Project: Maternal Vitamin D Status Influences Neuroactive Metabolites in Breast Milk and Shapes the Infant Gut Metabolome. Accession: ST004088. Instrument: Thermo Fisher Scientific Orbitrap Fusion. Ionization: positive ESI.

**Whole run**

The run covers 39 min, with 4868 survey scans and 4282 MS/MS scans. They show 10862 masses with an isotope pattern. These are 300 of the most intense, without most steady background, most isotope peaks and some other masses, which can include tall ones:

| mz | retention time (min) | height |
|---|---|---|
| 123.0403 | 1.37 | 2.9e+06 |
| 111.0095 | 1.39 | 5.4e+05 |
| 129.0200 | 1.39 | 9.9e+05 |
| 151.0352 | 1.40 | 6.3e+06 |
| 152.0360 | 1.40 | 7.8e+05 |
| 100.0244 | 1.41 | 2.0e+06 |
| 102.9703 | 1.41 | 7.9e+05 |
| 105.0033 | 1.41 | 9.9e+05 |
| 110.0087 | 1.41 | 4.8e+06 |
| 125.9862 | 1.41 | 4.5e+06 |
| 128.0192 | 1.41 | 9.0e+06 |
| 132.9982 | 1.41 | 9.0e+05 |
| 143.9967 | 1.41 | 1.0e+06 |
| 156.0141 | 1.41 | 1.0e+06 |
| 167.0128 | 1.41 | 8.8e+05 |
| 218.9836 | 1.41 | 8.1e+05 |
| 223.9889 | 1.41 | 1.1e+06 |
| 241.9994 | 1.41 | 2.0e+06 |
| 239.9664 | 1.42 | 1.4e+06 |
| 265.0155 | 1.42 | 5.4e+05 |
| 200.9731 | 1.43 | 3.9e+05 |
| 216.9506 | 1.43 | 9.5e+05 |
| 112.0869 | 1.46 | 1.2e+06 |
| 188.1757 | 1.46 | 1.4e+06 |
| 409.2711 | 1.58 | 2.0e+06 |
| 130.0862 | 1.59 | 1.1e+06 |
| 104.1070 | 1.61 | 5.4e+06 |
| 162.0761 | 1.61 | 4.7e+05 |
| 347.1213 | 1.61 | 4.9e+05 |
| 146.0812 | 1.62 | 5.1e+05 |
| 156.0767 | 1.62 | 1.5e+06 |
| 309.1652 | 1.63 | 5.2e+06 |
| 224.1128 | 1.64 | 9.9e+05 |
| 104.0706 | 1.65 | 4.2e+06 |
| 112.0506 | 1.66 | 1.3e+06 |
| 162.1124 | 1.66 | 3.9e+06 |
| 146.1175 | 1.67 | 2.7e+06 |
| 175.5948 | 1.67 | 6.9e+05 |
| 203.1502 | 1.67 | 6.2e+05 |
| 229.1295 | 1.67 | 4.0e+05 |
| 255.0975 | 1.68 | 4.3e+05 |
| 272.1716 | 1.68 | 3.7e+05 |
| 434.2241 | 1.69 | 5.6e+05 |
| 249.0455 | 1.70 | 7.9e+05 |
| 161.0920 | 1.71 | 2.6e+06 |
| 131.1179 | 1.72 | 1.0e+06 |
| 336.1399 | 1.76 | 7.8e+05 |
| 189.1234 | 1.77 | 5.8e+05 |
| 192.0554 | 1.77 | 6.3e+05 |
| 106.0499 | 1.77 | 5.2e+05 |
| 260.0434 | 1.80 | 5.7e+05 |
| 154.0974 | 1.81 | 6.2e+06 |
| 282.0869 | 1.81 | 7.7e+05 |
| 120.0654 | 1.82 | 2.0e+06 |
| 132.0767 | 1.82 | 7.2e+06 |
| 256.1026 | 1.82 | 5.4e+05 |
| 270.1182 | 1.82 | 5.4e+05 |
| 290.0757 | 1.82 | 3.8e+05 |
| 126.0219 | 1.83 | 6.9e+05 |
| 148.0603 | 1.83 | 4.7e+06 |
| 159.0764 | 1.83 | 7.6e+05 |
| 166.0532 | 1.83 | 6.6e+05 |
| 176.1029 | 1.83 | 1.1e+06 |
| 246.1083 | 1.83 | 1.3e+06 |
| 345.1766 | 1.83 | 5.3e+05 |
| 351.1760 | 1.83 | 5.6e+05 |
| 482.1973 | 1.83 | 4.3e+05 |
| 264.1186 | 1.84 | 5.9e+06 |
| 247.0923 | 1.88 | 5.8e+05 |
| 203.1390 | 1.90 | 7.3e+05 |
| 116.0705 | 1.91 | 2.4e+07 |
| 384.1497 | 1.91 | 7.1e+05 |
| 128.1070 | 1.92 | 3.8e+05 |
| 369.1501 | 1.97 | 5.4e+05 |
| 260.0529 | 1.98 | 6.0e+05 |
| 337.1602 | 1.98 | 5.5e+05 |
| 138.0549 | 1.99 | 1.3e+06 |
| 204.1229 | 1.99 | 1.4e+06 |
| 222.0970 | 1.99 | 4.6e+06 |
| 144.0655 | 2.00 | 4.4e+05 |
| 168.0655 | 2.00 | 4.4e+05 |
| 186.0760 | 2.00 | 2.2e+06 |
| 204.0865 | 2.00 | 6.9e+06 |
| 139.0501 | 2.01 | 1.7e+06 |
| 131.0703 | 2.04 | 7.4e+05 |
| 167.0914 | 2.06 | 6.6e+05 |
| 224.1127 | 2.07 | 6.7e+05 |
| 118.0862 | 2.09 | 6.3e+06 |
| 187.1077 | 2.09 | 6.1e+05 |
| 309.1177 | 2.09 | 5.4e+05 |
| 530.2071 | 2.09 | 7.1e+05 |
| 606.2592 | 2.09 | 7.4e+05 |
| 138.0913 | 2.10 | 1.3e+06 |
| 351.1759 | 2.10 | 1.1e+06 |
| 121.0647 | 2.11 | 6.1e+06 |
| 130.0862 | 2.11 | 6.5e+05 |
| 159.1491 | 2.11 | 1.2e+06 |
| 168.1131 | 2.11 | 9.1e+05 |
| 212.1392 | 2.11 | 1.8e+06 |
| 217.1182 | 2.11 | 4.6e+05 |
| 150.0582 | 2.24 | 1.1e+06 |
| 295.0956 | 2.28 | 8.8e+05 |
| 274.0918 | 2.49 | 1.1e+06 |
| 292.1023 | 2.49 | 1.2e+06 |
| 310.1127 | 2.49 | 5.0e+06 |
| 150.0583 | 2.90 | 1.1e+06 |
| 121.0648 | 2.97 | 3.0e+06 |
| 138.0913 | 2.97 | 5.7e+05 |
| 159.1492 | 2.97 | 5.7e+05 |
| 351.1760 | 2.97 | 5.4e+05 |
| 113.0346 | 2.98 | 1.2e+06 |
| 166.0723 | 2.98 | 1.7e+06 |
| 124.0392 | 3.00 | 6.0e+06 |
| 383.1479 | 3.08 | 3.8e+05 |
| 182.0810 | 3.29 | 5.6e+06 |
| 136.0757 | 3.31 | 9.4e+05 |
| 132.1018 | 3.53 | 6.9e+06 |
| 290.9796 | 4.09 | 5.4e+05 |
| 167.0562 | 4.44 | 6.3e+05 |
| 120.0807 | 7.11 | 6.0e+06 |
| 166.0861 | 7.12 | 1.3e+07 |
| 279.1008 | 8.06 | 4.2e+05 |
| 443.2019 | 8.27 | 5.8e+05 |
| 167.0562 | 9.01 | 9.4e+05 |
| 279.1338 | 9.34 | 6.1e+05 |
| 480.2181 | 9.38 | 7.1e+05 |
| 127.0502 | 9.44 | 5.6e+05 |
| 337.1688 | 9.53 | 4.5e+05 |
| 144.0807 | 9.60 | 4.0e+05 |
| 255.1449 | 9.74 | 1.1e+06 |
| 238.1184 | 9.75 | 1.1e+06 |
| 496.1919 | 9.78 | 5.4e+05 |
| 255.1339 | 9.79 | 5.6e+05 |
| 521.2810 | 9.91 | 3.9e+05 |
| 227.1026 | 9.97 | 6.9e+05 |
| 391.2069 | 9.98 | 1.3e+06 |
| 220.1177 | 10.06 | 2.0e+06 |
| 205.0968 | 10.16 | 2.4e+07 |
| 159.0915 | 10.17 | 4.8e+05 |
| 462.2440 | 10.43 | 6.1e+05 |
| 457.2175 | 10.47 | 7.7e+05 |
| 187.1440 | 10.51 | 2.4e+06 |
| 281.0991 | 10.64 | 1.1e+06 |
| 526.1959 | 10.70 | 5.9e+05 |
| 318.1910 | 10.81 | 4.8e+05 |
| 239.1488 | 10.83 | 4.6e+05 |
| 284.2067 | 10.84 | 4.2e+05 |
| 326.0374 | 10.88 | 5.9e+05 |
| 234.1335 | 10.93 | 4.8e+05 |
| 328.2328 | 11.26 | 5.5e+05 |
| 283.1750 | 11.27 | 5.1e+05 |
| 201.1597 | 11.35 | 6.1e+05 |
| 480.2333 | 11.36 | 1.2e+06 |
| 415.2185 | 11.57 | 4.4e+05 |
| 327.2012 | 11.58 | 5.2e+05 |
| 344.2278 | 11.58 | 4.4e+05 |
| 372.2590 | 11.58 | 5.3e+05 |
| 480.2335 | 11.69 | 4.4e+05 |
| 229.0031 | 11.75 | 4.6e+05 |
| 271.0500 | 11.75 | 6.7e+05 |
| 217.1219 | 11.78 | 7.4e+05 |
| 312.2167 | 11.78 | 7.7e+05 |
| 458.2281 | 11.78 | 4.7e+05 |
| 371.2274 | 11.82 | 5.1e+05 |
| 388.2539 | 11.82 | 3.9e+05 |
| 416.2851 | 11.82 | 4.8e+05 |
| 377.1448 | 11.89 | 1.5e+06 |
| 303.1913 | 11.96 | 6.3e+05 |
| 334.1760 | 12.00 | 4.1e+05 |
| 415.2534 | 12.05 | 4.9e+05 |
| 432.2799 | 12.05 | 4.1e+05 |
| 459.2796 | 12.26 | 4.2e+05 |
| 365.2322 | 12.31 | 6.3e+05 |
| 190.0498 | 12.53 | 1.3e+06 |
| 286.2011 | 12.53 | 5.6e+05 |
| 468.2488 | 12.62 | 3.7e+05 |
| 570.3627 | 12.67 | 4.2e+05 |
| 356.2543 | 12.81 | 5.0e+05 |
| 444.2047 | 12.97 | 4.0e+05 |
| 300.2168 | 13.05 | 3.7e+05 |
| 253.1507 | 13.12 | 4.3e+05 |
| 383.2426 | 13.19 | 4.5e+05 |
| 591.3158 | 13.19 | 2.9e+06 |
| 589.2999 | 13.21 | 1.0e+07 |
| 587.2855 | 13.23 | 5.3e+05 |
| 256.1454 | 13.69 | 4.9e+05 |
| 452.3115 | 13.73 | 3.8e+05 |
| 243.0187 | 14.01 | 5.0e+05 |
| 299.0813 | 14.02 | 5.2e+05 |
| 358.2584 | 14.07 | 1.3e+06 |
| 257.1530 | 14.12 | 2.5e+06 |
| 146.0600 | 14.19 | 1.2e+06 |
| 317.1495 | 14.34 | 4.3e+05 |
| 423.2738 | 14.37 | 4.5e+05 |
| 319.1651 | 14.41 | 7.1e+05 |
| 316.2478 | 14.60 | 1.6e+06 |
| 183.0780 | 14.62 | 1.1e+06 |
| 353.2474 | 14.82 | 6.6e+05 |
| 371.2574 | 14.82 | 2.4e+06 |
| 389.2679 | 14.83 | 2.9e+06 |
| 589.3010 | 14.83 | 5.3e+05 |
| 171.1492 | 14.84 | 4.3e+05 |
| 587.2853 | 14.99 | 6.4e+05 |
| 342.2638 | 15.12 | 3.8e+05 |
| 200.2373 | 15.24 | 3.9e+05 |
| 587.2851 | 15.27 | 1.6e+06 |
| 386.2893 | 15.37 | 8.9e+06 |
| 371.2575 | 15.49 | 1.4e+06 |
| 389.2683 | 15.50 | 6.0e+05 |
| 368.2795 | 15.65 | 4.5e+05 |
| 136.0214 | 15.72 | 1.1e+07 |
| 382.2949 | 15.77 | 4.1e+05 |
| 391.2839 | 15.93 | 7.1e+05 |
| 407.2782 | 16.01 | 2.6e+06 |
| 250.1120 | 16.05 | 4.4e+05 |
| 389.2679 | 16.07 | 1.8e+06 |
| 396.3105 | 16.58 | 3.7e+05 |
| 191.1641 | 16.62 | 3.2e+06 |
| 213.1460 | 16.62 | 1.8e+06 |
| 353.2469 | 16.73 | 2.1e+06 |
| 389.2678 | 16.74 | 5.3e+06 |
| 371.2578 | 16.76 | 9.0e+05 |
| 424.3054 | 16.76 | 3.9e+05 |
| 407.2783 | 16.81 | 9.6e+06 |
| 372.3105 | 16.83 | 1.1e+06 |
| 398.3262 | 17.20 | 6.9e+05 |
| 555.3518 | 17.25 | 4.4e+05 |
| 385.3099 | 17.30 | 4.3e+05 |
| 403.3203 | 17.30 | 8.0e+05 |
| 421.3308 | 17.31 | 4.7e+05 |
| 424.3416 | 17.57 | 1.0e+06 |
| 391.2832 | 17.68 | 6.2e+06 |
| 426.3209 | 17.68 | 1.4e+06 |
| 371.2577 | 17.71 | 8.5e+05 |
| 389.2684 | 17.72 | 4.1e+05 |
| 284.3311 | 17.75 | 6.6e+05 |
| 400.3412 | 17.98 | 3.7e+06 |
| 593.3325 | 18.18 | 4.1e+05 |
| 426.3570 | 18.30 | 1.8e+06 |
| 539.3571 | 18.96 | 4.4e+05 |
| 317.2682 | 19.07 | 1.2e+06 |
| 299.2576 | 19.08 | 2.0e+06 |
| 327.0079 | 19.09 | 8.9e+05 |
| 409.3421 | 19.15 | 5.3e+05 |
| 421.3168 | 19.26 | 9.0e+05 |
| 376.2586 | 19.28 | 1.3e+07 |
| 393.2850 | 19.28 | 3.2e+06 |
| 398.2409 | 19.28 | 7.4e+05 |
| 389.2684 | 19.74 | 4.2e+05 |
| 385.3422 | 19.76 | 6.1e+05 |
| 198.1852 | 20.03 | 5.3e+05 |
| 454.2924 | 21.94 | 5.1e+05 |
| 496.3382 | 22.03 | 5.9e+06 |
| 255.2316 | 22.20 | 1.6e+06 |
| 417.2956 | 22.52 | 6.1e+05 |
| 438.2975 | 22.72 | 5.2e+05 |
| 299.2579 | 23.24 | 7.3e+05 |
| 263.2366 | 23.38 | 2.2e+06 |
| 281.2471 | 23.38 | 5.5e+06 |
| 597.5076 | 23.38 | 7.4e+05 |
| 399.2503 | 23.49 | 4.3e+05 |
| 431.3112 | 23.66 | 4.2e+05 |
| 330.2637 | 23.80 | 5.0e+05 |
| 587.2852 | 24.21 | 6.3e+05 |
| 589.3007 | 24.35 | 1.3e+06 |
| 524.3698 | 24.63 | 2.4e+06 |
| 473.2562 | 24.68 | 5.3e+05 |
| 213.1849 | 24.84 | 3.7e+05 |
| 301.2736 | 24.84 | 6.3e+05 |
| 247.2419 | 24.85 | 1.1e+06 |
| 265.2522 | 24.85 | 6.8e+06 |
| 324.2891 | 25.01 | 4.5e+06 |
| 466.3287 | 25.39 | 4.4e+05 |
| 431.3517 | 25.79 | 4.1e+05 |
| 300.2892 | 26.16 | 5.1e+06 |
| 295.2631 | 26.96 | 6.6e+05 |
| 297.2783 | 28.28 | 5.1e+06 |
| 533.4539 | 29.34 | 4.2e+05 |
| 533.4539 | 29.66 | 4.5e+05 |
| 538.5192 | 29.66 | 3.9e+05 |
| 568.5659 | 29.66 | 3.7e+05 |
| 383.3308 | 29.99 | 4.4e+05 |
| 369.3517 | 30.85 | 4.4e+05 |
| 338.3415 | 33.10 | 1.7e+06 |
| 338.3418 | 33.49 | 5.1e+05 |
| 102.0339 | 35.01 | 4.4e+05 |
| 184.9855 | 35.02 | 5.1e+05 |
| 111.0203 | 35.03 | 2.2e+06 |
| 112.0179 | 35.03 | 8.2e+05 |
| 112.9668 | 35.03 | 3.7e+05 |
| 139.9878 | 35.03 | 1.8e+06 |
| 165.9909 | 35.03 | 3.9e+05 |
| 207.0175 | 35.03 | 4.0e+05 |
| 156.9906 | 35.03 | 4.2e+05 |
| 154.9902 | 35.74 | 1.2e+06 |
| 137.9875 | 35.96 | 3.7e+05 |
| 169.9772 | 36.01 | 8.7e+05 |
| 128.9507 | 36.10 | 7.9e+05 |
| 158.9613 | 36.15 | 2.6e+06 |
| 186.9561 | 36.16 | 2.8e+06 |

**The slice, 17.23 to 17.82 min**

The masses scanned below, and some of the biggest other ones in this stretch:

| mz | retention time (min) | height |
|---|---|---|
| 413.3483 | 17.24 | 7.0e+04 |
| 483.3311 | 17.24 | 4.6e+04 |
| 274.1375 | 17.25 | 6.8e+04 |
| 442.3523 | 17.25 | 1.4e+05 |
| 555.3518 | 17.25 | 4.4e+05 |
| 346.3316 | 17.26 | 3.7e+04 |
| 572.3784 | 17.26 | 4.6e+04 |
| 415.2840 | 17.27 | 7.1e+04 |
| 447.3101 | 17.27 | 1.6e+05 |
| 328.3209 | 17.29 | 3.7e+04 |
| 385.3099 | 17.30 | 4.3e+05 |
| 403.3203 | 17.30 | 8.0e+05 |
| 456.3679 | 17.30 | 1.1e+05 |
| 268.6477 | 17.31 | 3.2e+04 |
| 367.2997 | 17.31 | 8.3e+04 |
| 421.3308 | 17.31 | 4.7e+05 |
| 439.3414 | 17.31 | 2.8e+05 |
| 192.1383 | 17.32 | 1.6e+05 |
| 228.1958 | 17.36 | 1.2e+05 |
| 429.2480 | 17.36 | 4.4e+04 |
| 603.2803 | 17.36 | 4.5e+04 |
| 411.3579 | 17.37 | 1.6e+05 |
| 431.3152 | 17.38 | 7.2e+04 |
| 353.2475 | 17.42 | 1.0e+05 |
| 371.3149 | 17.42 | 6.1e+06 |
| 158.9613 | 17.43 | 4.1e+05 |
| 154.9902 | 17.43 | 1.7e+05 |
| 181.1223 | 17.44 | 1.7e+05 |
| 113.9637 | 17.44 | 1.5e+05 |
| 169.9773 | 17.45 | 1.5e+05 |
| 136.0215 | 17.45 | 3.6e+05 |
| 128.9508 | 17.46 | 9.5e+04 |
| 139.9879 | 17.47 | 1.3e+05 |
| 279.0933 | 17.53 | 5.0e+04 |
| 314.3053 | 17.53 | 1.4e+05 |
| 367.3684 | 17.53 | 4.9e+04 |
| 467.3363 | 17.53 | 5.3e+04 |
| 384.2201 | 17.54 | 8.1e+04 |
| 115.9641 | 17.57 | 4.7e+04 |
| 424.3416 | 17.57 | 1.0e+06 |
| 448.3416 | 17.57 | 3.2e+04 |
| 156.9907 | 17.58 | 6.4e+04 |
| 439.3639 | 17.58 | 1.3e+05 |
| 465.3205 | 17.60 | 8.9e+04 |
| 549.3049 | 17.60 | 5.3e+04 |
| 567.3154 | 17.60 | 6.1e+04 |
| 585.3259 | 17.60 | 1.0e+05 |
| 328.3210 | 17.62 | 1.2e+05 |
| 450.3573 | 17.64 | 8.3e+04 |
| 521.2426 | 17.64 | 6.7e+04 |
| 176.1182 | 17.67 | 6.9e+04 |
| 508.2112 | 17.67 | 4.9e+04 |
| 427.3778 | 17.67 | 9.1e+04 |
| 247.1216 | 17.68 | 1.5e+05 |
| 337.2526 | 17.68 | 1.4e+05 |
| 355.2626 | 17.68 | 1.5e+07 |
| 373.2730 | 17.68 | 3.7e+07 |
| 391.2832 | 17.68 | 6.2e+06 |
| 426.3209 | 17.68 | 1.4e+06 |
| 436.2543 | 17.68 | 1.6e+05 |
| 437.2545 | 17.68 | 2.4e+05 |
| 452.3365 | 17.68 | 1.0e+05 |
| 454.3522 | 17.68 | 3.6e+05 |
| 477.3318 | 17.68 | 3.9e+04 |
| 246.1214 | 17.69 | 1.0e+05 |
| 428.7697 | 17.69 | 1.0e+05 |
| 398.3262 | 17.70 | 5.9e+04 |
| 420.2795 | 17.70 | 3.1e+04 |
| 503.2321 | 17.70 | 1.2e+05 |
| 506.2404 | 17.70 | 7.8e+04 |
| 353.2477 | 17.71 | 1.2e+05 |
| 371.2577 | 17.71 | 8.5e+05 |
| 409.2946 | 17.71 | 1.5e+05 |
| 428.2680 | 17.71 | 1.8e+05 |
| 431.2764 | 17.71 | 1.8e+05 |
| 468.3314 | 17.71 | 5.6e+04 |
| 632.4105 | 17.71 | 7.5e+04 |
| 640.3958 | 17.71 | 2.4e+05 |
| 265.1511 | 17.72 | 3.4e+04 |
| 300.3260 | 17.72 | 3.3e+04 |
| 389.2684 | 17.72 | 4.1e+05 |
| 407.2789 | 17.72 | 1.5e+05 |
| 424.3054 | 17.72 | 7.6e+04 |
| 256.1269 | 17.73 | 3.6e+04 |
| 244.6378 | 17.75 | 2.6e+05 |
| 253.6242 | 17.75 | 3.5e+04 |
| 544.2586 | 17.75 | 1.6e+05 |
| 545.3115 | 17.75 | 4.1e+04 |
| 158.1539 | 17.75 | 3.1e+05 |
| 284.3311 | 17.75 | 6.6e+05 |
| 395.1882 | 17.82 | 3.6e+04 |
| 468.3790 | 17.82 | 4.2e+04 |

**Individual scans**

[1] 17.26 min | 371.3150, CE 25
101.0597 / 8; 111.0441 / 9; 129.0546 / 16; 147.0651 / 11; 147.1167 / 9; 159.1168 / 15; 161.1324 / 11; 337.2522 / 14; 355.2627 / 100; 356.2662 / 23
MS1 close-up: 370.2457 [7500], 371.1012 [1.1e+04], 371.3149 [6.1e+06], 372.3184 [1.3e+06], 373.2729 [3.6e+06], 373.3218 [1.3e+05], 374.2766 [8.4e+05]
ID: C22H43O4+; most likely C22H42O4 as [M+H]+. No structure assigned. Much of the strong signal is not assigned to this ion.

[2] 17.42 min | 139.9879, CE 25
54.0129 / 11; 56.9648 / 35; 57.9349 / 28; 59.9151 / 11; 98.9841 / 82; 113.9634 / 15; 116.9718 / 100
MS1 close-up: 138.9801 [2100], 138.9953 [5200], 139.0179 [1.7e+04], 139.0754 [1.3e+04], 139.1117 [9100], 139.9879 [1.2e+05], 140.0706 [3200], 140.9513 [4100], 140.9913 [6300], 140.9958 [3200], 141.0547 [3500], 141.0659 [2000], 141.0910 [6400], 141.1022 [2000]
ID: Reads as inorganic or metal-containing ion.

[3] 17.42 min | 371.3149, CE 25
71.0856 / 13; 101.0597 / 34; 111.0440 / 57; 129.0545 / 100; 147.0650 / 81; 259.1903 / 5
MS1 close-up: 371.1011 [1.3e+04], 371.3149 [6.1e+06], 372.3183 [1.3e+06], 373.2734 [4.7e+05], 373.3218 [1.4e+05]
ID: [M+H]+ of Di(2-ethylhexyl) adipate (C22H42O4); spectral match. CCCCC(CC)COC(=O)CCCCC(=O)OCC(CC)CCCC A positional isomer or stereoisomer could give the same spectrum. Compound class: Lipids and lipid-like molecules > Fatty Acyls.

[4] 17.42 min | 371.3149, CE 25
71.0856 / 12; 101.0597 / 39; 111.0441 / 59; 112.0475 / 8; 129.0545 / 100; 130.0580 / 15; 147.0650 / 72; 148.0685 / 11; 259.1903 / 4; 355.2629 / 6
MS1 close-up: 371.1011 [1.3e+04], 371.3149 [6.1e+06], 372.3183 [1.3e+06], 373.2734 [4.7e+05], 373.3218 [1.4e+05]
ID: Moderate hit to Di(2-ethylhexyl) adipate, O=C(CCCCC(=O)OCC(CC)CCCC)OCC(CC)CCCC; C22H42O4 as [M+H]+. The formula is firmer than the structure. Compound class: Fatty Acyls.

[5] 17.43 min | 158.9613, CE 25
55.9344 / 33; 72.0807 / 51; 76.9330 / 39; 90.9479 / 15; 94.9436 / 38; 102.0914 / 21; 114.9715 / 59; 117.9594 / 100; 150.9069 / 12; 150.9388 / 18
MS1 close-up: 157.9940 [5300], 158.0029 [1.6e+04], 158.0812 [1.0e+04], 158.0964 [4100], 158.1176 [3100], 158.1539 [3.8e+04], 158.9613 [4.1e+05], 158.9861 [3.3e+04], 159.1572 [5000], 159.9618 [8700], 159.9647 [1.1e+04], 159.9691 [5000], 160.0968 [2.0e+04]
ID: Reads as salt cluster ion.

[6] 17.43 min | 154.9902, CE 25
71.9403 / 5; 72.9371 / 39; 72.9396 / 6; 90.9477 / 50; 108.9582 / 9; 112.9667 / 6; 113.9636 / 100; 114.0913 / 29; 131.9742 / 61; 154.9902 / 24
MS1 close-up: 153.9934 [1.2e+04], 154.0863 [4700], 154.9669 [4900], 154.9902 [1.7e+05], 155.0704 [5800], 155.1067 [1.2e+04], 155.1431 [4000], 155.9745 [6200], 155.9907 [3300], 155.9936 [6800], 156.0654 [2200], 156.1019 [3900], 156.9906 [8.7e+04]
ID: Reads as inorganic or metal-containing ion.

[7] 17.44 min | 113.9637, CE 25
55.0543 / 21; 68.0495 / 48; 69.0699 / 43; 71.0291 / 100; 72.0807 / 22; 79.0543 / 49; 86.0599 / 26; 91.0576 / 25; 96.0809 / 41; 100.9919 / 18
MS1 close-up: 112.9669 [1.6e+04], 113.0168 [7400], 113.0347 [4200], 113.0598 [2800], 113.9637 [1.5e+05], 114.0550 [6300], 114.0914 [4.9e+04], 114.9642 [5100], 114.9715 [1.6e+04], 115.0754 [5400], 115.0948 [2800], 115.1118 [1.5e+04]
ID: Unknown.

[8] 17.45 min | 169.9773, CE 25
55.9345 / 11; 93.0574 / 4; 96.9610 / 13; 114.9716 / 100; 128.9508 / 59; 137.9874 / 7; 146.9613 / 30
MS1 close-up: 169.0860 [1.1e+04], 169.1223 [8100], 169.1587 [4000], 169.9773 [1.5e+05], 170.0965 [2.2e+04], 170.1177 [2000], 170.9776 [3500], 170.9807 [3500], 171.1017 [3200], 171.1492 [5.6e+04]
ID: Reads as inorganic or metal-containing ion.

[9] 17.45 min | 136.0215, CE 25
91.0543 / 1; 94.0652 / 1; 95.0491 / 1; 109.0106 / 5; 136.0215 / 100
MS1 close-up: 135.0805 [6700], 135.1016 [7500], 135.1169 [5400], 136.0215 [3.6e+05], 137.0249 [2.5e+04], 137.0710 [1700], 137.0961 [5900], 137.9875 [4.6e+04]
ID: Composition C7H6NS+; not identified further.

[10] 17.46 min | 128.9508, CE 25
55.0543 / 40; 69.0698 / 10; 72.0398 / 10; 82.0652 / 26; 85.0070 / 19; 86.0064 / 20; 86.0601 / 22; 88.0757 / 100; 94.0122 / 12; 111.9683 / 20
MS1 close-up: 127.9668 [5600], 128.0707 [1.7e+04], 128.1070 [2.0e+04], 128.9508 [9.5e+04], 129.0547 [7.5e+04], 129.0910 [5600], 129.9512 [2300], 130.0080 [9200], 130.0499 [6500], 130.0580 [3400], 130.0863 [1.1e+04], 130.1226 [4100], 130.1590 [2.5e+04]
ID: No confident match or formula.

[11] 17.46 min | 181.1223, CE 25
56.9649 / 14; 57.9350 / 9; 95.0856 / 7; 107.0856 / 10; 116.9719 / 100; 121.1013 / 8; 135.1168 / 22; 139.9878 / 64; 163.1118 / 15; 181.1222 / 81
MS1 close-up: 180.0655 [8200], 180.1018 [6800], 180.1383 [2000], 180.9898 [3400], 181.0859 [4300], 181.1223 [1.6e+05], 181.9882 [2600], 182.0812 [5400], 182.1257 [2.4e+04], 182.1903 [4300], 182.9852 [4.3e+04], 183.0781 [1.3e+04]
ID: Precursor loses H2O to 163.1118, CH2O2 to 135.1168. Likely Dihydroactinidiolide, CC1(C)CCCC2(C)OC(=O)C=C12 (C11H16O2, [M+H]+). Much of the strong signal is not assigned to this ion.

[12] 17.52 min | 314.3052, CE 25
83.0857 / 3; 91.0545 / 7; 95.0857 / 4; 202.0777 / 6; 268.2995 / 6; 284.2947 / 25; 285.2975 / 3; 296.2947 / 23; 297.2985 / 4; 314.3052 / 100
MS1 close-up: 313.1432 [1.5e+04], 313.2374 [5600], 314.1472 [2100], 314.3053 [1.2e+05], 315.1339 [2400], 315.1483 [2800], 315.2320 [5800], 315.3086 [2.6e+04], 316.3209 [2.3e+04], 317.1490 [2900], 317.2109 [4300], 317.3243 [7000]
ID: Tentative: SPB 19:1;O2 (C19H39NO2, [M+H]+). The places of the oxygens and of any double bond are not determined. Compound class: sphingoid base.

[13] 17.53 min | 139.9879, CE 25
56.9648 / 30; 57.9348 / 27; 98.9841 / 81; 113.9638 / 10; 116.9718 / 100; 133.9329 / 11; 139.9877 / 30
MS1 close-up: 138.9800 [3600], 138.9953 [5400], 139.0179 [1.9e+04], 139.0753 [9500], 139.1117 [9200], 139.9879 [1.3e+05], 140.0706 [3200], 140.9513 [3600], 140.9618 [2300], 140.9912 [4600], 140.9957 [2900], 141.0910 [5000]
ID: Reads as inorganic or metal-containing ion.

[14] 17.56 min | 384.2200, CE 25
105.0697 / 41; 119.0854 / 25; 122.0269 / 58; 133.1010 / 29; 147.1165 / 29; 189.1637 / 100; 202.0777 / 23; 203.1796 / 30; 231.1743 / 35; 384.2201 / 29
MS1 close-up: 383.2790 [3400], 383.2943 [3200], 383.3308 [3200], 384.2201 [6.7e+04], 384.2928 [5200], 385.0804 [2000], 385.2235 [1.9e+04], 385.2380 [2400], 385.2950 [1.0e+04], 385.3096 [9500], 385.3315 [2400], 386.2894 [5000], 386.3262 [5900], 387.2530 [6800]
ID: Tentative composition C20H34NO4S+.

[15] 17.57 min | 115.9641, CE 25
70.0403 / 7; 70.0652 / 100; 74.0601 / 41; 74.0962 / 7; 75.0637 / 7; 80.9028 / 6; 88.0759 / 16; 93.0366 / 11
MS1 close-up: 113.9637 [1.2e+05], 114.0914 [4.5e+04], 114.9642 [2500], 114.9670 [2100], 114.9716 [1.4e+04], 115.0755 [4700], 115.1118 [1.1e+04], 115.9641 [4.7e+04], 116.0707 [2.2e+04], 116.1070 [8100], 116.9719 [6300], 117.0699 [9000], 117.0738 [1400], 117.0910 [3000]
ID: Unassigned.

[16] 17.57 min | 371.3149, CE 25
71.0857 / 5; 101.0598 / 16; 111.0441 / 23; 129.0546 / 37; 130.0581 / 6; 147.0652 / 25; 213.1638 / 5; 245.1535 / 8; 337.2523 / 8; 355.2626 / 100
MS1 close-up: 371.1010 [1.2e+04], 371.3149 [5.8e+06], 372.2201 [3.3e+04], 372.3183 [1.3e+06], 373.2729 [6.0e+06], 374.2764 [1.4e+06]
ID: C22H43O4+; most likely C22H42O4 as [M+H]+. No structure assigned. Class: Fatty Acyls.
Chance of each structure for C22H42O4 [M+H]+: Di(2-ethylhexyl) adipate, CCCCC(CC)COC(=O)CCCCC(=O)OCC(CC)CCCC, p=18% | Dioctyl adipate, CCCCCCCCOC(=O)CCCCC(=O)OCCCCCCCC, p=7% | something else, p=75%

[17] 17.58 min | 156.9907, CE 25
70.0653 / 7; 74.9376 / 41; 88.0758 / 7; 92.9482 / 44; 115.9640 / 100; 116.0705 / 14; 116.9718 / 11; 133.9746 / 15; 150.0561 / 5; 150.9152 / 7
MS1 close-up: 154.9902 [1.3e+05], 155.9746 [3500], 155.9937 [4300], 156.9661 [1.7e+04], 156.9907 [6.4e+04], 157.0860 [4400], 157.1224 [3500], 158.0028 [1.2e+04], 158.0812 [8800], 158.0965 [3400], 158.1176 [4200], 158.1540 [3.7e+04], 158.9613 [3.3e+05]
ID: Reads as inorganic or metal-containing ion.

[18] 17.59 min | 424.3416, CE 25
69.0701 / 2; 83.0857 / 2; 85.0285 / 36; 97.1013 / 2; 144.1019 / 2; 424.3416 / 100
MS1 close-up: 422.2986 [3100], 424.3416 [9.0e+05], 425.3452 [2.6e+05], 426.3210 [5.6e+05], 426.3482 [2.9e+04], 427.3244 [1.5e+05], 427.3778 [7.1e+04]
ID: Composition C25H46NO4+; not identified further. Class: Fatty Acyls.

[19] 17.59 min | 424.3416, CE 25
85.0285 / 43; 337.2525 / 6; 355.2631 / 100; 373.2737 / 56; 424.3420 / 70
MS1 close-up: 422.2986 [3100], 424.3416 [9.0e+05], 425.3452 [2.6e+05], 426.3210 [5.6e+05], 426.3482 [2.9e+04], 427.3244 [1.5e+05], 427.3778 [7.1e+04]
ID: Tentative composition C25H46NO4+. Much of the strong signal is not assigned to this ion.

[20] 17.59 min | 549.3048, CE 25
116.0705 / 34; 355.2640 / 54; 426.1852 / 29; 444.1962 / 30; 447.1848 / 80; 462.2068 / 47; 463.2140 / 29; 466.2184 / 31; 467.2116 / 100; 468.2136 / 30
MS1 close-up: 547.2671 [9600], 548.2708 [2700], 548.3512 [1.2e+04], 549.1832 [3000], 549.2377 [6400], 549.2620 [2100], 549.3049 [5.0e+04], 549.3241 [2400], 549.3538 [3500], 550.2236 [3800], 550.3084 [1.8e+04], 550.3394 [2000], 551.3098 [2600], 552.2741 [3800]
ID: Composition C30H45O9+; not identified further. Another ion of the same compound would help confirm this. Much of the strong signal is not assigned to this ion.

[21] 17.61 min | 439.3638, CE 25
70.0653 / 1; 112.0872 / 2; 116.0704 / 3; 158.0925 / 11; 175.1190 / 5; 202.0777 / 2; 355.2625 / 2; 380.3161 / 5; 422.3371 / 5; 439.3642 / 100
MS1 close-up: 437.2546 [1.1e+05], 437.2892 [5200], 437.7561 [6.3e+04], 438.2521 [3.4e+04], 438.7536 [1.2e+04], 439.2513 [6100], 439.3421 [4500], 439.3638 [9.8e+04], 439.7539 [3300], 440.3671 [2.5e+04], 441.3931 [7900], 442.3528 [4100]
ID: Precursor loses NH3 to 422.3371. Tentatively the lipid FA 18:1 amide of arginine (C24H46N4O3, [M+H]+).

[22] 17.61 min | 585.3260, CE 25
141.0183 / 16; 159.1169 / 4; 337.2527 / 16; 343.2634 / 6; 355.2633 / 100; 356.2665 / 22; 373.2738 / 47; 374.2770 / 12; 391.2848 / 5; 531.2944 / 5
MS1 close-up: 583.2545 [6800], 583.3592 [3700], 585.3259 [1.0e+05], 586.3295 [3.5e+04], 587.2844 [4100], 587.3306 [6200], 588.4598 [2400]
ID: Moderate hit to Cholic acid glucuronide, CC(CCC(=O)O)C1CCC2C3C(O)CC4CC(OC5OC(C(=O)O)C(O)C(O)C5O)CCC4(C)C3CC(O)C12C; C30H48O11 as [M+H]+. The formula is firmer than the structure. Compound class: Lipids and lipid-like molecules / Steroids and steroid derivatives.

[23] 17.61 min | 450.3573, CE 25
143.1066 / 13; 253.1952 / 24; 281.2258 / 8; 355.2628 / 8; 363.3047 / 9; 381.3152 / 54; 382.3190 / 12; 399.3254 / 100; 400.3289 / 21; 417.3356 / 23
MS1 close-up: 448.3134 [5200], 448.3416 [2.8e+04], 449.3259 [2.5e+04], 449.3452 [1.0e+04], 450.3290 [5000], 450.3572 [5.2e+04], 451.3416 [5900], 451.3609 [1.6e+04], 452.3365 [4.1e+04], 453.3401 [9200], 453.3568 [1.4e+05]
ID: Tentative composition C27H48NO4+. This scan alone may not settle the call.

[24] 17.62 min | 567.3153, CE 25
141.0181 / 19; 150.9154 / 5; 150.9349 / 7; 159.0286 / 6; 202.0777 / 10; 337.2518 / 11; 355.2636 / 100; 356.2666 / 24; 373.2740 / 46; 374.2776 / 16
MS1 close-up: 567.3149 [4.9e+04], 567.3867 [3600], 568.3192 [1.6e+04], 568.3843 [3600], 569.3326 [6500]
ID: Elutes with scan 22, and the two masses fit one molecule, C30H48O11, as [M+H]+ there and [M+H-H2O]+ here. That would make the ion C30H47O10+.

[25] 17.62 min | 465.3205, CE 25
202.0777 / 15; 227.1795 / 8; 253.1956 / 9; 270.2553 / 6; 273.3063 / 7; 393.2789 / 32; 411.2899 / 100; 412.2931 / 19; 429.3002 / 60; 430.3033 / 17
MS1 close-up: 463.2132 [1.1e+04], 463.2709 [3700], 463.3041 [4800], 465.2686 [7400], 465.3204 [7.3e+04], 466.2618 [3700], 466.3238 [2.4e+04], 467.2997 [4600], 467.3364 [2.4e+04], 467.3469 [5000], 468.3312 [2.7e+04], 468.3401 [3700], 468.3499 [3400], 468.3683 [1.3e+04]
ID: Composition C27H45O6+; not identified further. Class: Steroids and steroid derivatives.

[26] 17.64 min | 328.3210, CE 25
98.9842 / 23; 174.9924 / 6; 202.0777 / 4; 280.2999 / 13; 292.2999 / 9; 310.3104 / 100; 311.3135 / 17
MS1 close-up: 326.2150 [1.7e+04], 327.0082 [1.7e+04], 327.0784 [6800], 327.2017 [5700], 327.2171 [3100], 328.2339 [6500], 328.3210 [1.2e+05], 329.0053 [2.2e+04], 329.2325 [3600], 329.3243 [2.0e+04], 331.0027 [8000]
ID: Composition C20H42NO2+; not identified further.
Chance of each structure for C20H41NO2 [M+H]+: N,N-Dimethylsphingosine, CCCCCCCCCCCCCC=CC(O)C(CO)N(C)C, p=28% | NAE 18:0, CCCCCCCCCCCCCCCCCC(=O)NCCO, p=4% | something else, p=68%

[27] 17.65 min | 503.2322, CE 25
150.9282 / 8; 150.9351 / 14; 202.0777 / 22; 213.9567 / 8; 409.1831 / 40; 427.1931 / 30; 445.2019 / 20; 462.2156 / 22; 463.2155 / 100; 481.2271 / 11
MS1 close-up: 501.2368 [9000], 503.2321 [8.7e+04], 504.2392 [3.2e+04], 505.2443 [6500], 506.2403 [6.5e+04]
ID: Ranked ion formulas (unconfirmed): C33H31N2O3+ 0.31.

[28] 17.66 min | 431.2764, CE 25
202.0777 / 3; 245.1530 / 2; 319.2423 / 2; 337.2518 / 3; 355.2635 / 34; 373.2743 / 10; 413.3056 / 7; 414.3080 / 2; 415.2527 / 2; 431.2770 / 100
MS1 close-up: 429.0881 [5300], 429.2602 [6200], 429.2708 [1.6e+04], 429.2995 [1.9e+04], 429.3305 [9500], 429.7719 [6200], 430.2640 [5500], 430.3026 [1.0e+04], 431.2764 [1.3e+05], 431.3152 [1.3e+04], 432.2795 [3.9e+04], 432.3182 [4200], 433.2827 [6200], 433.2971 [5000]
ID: Tentatively cholic acid, CC(CCC(=O)O)C1CCC2C3C(O)CC4CC(O)CCC4(C)C3CC(O)C12C (C24H40O5, [M+Na]+). Class: Steroids and steroid derivatives.
Chance of each structure for C24H40O5 [M+Na]+: cholic acid, CC(CCC(=O)O)C1CCC2C3C(O)CC4CC(O)CCC4(C)C3CC(O)C12C, p=57% | avicholic acid, CC(CCC(=O)O)C1C(O)CC2C3C(O)CC4CC(O)CCC4(C)C3CCC21C, p=7% | 3alpha,11beta,12beta-Trihydroxy-5beta-cholan-24-oic Acid, CC(CCC(=O)O)C1CCC2C3CCC4CC(O)CCC4(C)C3C(O)C(O)C12C, p=5% | 1,3,12-Trihydroxycholan-24-oic acid, CC(CCC(=O)O)C1CCC2C3CCC4CC(O)CC(O)C4(C)C3CC(O)C12C, p=4% | CC(CCC(=O)O)C1CC2C3C(O)CC4CC(O)CCC4(C)C3CC(O)C2(C)C1, p=4% | something else, p=23%

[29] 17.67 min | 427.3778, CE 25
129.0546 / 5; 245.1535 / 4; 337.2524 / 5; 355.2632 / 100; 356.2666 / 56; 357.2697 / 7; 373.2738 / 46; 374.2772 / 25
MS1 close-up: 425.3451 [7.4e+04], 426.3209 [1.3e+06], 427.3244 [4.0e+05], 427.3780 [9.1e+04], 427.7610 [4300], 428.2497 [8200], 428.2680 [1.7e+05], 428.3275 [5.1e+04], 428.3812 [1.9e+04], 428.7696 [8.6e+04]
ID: Composition C26H51O4+; not identified further. This scan alone may not settle the call. Much of the strong signal is not assigned to this ion. The spectrum may be mixed.

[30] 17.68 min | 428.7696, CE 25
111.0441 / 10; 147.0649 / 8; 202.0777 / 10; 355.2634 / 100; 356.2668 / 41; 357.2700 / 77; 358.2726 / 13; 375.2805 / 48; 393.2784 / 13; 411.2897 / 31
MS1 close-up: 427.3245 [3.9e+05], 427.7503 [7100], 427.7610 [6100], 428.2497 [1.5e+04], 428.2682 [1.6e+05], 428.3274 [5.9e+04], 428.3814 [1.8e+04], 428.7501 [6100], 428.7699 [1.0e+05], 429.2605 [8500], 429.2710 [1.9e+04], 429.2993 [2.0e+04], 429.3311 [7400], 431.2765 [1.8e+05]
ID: Low-mass fragments fit 111.0441 C6H7O2+. The spectrum may be mixed.

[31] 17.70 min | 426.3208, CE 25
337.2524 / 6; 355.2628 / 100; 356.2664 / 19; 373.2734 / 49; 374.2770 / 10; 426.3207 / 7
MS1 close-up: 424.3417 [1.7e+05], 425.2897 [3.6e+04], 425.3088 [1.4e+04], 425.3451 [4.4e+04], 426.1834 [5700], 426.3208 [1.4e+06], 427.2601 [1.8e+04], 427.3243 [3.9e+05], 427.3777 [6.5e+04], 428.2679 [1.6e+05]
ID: Comes out with scan 28, and together they fit one molecule, C24H40O5, as [M+Na]+ there and [M+NH4]+ here. C24H40O5, seen as [M+NH4]+. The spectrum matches cholic acid, CC(CCC(=O)O)C1CCC2C3C(O)CC4CC(O)CCC4(C)C3CC(O)C12C (MSI level 2). Class: Steroids and steroid derivatives.

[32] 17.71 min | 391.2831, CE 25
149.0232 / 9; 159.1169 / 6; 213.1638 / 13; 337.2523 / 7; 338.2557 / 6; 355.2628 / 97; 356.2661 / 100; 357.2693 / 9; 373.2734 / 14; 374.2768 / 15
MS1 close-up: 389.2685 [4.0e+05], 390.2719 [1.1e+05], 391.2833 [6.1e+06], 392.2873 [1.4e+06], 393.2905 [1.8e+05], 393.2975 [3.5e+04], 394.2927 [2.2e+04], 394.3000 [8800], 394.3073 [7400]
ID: Comes out with scan 31, and the two masses fit one molecule, C24H40O5, as [M+NH4]+ there and [M+H-H2O]+ here. So this ion is probably C24H39O4+.

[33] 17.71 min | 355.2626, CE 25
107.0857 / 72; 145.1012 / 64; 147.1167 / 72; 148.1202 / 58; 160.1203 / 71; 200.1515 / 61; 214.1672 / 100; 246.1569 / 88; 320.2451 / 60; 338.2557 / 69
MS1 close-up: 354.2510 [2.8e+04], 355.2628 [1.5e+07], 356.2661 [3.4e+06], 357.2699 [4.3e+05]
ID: Tentative composition C24H35O2+. Much of the strong signal is not assigned to this ion.

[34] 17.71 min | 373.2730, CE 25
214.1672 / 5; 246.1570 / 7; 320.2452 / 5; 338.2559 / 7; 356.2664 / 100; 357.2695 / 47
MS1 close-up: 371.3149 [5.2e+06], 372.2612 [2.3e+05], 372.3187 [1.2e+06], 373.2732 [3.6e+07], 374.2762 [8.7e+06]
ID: Elutes with scan 31, and together they fit one molecule, C24H40O5, as [M+NH4]+ there and [M+H-2H2O]+ here. So this ion is probably C24H37O3+.

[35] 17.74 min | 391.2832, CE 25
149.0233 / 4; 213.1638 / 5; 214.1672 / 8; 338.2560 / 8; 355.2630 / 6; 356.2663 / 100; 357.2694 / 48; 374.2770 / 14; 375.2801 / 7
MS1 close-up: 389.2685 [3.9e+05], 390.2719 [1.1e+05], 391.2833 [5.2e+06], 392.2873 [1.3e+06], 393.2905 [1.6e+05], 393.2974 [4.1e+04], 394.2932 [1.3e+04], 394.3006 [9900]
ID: Elutes with scan 31, and the two masses fit one molecule, C24H40O5, as [M+NH4]+ there and [M+H-H2O]+ here. That would make the ion C24H39O4+.

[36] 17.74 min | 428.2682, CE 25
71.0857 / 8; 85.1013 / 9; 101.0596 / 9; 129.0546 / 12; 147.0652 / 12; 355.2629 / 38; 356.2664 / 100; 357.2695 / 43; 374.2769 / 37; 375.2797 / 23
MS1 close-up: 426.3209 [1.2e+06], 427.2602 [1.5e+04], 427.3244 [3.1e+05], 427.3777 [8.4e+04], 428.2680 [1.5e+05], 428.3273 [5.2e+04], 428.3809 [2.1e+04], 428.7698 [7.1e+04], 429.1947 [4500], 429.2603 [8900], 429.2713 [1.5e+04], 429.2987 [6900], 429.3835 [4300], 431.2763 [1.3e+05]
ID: Low-mass fragments fit 147.0652 C6H11O4+, 129.0546 C6H9O3+, 101.0596 C5H9O2+, 85.1013 C6H13+, 71.0857 C5H11+.

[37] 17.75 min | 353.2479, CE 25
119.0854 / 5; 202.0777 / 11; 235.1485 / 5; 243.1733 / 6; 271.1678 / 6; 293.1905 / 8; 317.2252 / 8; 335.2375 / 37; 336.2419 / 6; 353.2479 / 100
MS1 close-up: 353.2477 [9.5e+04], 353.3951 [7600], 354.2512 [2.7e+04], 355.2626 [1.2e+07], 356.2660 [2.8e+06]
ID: Precursor loses H2O to 335.2375. Tentative composition C24H33O2+.

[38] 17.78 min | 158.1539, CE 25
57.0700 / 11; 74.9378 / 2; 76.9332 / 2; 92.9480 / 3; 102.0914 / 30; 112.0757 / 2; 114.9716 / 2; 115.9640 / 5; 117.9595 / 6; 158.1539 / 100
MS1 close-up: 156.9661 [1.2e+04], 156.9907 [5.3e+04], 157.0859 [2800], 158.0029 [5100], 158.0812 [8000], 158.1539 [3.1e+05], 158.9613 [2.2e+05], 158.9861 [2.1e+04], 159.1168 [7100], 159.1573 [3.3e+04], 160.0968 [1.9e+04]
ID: Precursor loses C4H8 to 102.0914. C9H20NO+; most likely C9H19NO as [M+H]+. No structure assigned.

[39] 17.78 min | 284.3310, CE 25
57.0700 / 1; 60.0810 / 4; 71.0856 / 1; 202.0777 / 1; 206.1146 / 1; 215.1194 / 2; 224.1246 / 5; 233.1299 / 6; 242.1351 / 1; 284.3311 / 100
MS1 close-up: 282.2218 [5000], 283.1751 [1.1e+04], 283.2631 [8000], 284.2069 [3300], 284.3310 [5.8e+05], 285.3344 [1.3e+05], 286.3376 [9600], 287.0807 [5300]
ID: Tentative composition C19H42N+.

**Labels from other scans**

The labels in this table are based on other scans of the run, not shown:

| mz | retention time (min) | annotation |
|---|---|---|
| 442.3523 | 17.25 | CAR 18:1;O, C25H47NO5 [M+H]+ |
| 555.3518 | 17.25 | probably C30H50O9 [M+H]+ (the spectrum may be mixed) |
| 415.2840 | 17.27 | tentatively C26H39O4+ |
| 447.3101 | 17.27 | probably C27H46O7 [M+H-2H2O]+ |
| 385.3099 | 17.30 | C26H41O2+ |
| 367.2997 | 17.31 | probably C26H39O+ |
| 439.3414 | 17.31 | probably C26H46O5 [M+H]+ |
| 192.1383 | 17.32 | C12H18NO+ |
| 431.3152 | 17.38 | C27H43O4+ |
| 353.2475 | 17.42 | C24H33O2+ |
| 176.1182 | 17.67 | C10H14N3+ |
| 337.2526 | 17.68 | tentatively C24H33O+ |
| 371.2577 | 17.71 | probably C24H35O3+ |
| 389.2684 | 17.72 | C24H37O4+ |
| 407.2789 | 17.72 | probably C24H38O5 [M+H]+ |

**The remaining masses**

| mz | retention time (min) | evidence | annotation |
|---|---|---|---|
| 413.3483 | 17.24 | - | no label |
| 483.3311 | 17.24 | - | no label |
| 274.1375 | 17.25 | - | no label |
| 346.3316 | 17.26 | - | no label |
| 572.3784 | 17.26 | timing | probably [M+NH4]+ of the molecule that gives 555.3518 (C30H50O9) |
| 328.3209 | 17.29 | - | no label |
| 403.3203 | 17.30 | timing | probably [M+H-2H2O]+ of the molecule that gives 439.3414 (C26H46O5) |
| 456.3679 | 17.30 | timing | probably [M+NH4]+ of the molecule that gives 439.3414 (C26H46O5) |
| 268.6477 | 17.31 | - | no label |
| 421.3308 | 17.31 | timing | probably [M+H-H2O]+ of the molecule that gives 439.3414 (C26H46O5) |
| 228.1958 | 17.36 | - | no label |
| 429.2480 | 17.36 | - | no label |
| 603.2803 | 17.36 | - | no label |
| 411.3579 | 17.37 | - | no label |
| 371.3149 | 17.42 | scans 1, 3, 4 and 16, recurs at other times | putatively Di(2-ethylhexyl) adipate, C22H42O4 [M+H]+, usually a lab contaminant (perhaps background, or a peak's tail) |
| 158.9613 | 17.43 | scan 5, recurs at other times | probably a salt cluster ion (perhaps background, or a peak's tail) |
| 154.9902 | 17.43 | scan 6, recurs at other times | probably an inorganic or metal-containing ion (perhaps background, or a peak's tail) |
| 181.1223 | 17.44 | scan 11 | likely Dihydroactinidiolide, C11H16O2 [M+H]+ (the spectrum may be mixed) |
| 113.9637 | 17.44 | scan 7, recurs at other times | no label (perhaps background, or a peak's tail) |
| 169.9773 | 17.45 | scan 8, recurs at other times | probably an inorganic or metal-containing ion (perhaps background, or a peak's tail) |
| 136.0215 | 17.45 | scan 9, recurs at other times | C7H6NS+ (perhaps background, or a peak's tail) |
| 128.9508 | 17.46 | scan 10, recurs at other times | no label (perhaps background, or a peak's tail) |
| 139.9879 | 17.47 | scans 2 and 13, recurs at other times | probably an inorganic or metal-containing ion (perhaps background, or a peak's tail) |
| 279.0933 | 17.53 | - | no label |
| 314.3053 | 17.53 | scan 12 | tentatively SPB 19:1;O2 or an isomer, C19H39NO2 [M+H]+ |
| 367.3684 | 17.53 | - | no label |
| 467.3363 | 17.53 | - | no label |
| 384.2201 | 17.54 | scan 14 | tentatively C20H34NO4S+ |
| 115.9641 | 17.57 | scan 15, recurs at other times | no label (perhaps background, or a peak's tail) |
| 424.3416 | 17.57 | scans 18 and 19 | C25H46NO4+ |
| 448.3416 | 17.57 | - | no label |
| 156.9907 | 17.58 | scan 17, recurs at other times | probably an inorganic or metal-containing ion (perhaps background, or a peak's tail) |
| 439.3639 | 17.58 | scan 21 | tentatively FA 18:1 amide of arginine, C24H46N4O3 [M+H]+ |
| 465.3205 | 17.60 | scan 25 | C27H45O6+ |
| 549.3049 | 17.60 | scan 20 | probably C30H45O9+ (the spectrum may be mixed) |
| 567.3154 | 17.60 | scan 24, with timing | probably [M+H-H2O]+ of the molecule that gives 585.3259 (tentatively Cholic acid glucuronide or an isomer) |
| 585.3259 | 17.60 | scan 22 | tentatively Cholic acid glucuronide or an isomer, C30H48O11 [M+H]+ |
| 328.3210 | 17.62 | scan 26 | C20H42NO2+ |
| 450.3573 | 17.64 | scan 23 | tentatively C27H48NO4+ |
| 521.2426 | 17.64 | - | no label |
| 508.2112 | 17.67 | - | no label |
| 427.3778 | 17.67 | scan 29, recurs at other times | probably C26H51O4+ (the spectrum may be mixed) (perhaps background, or a peak's tail) |
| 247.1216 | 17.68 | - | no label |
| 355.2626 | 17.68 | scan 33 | tentatively C24H35O2+ (the spectrum may be mixed) |
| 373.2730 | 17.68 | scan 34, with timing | probably [M+H-2H2O]+ of the molecule that gives 426.3209 (putatively cholic acid) |
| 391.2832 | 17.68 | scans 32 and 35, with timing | probably [M+H-H2O]+ of the molecule that gives 426.3209 (putatively cholic acid) |
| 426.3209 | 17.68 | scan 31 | putatively cholic acid, C24H40O5 [M+NH4]+ |
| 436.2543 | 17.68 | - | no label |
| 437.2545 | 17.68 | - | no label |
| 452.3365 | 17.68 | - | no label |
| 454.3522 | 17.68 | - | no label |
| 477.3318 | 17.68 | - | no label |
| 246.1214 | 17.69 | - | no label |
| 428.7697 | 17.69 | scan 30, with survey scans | probably an isotope peak of 428.2680 |
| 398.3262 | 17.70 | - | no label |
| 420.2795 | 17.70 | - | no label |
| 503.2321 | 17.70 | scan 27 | no label |
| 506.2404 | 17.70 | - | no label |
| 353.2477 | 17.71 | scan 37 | tentatively C24H33O2+ |
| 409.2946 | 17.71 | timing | probably [M+H]+ of the molecule that gives 426.3209 (putatively cholic acid) |
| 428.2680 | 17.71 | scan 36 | no label |
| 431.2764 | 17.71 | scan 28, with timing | probably [M+Na]+ of the molecule that gives 426.3209 (putatively cholic acid) |
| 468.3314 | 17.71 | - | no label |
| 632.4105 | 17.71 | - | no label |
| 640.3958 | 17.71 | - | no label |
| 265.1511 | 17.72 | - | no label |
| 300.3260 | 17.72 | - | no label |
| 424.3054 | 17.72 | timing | probably [M+NH4]+ of the molecule that gives 407.2789 (C24H38O5) |
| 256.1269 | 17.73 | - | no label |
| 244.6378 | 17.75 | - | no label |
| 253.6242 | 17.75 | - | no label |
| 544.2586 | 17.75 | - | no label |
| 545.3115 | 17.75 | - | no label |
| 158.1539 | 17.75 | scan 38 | probably C9H19NO [M+H]+ |
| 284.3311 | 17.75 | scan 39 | tentatively C19H42N+ |
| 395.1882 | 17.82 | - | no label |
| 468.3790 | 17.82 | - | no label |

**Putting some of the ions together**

- At 17.25 min, 2 masses probably come from one molecule, C30H50O9: 555.3518 [M+H]+ and 572.3784 [M+NH4]+.
- At 17.31 min, 4 masses probably come from one molecule, C26H46O5: 439.3414 [M+H]+, 456.3679 [M+NH4]+, 421.3308 [M+H-H2O]+ and 403.3203 [M+H-2H2O]+.
- At 17.60 min, 2 masses probably come from one molecule, tentatively Cholic acid glucuronide or an isomer (C30H48O11): 585.3259 [M+H]+ and 567.3154 [M+H-H2O]+.
- At 17.68 min, 5 masses probably come from one molecule, putatively cholic acid (C24H40O5): 426.3209 [M+NH4]+, 409.2946 [M+H]+, 431.2764 [M+Na]+, 391.2832 [M+H-H2O]+ and 373.2730 [M+H-2H2O]+.
- At 17.72 min, 2 masses probably come from one molecule, C24H38O5: 407.2789 [M+H]+ and 424.3054 [M+NH4]+.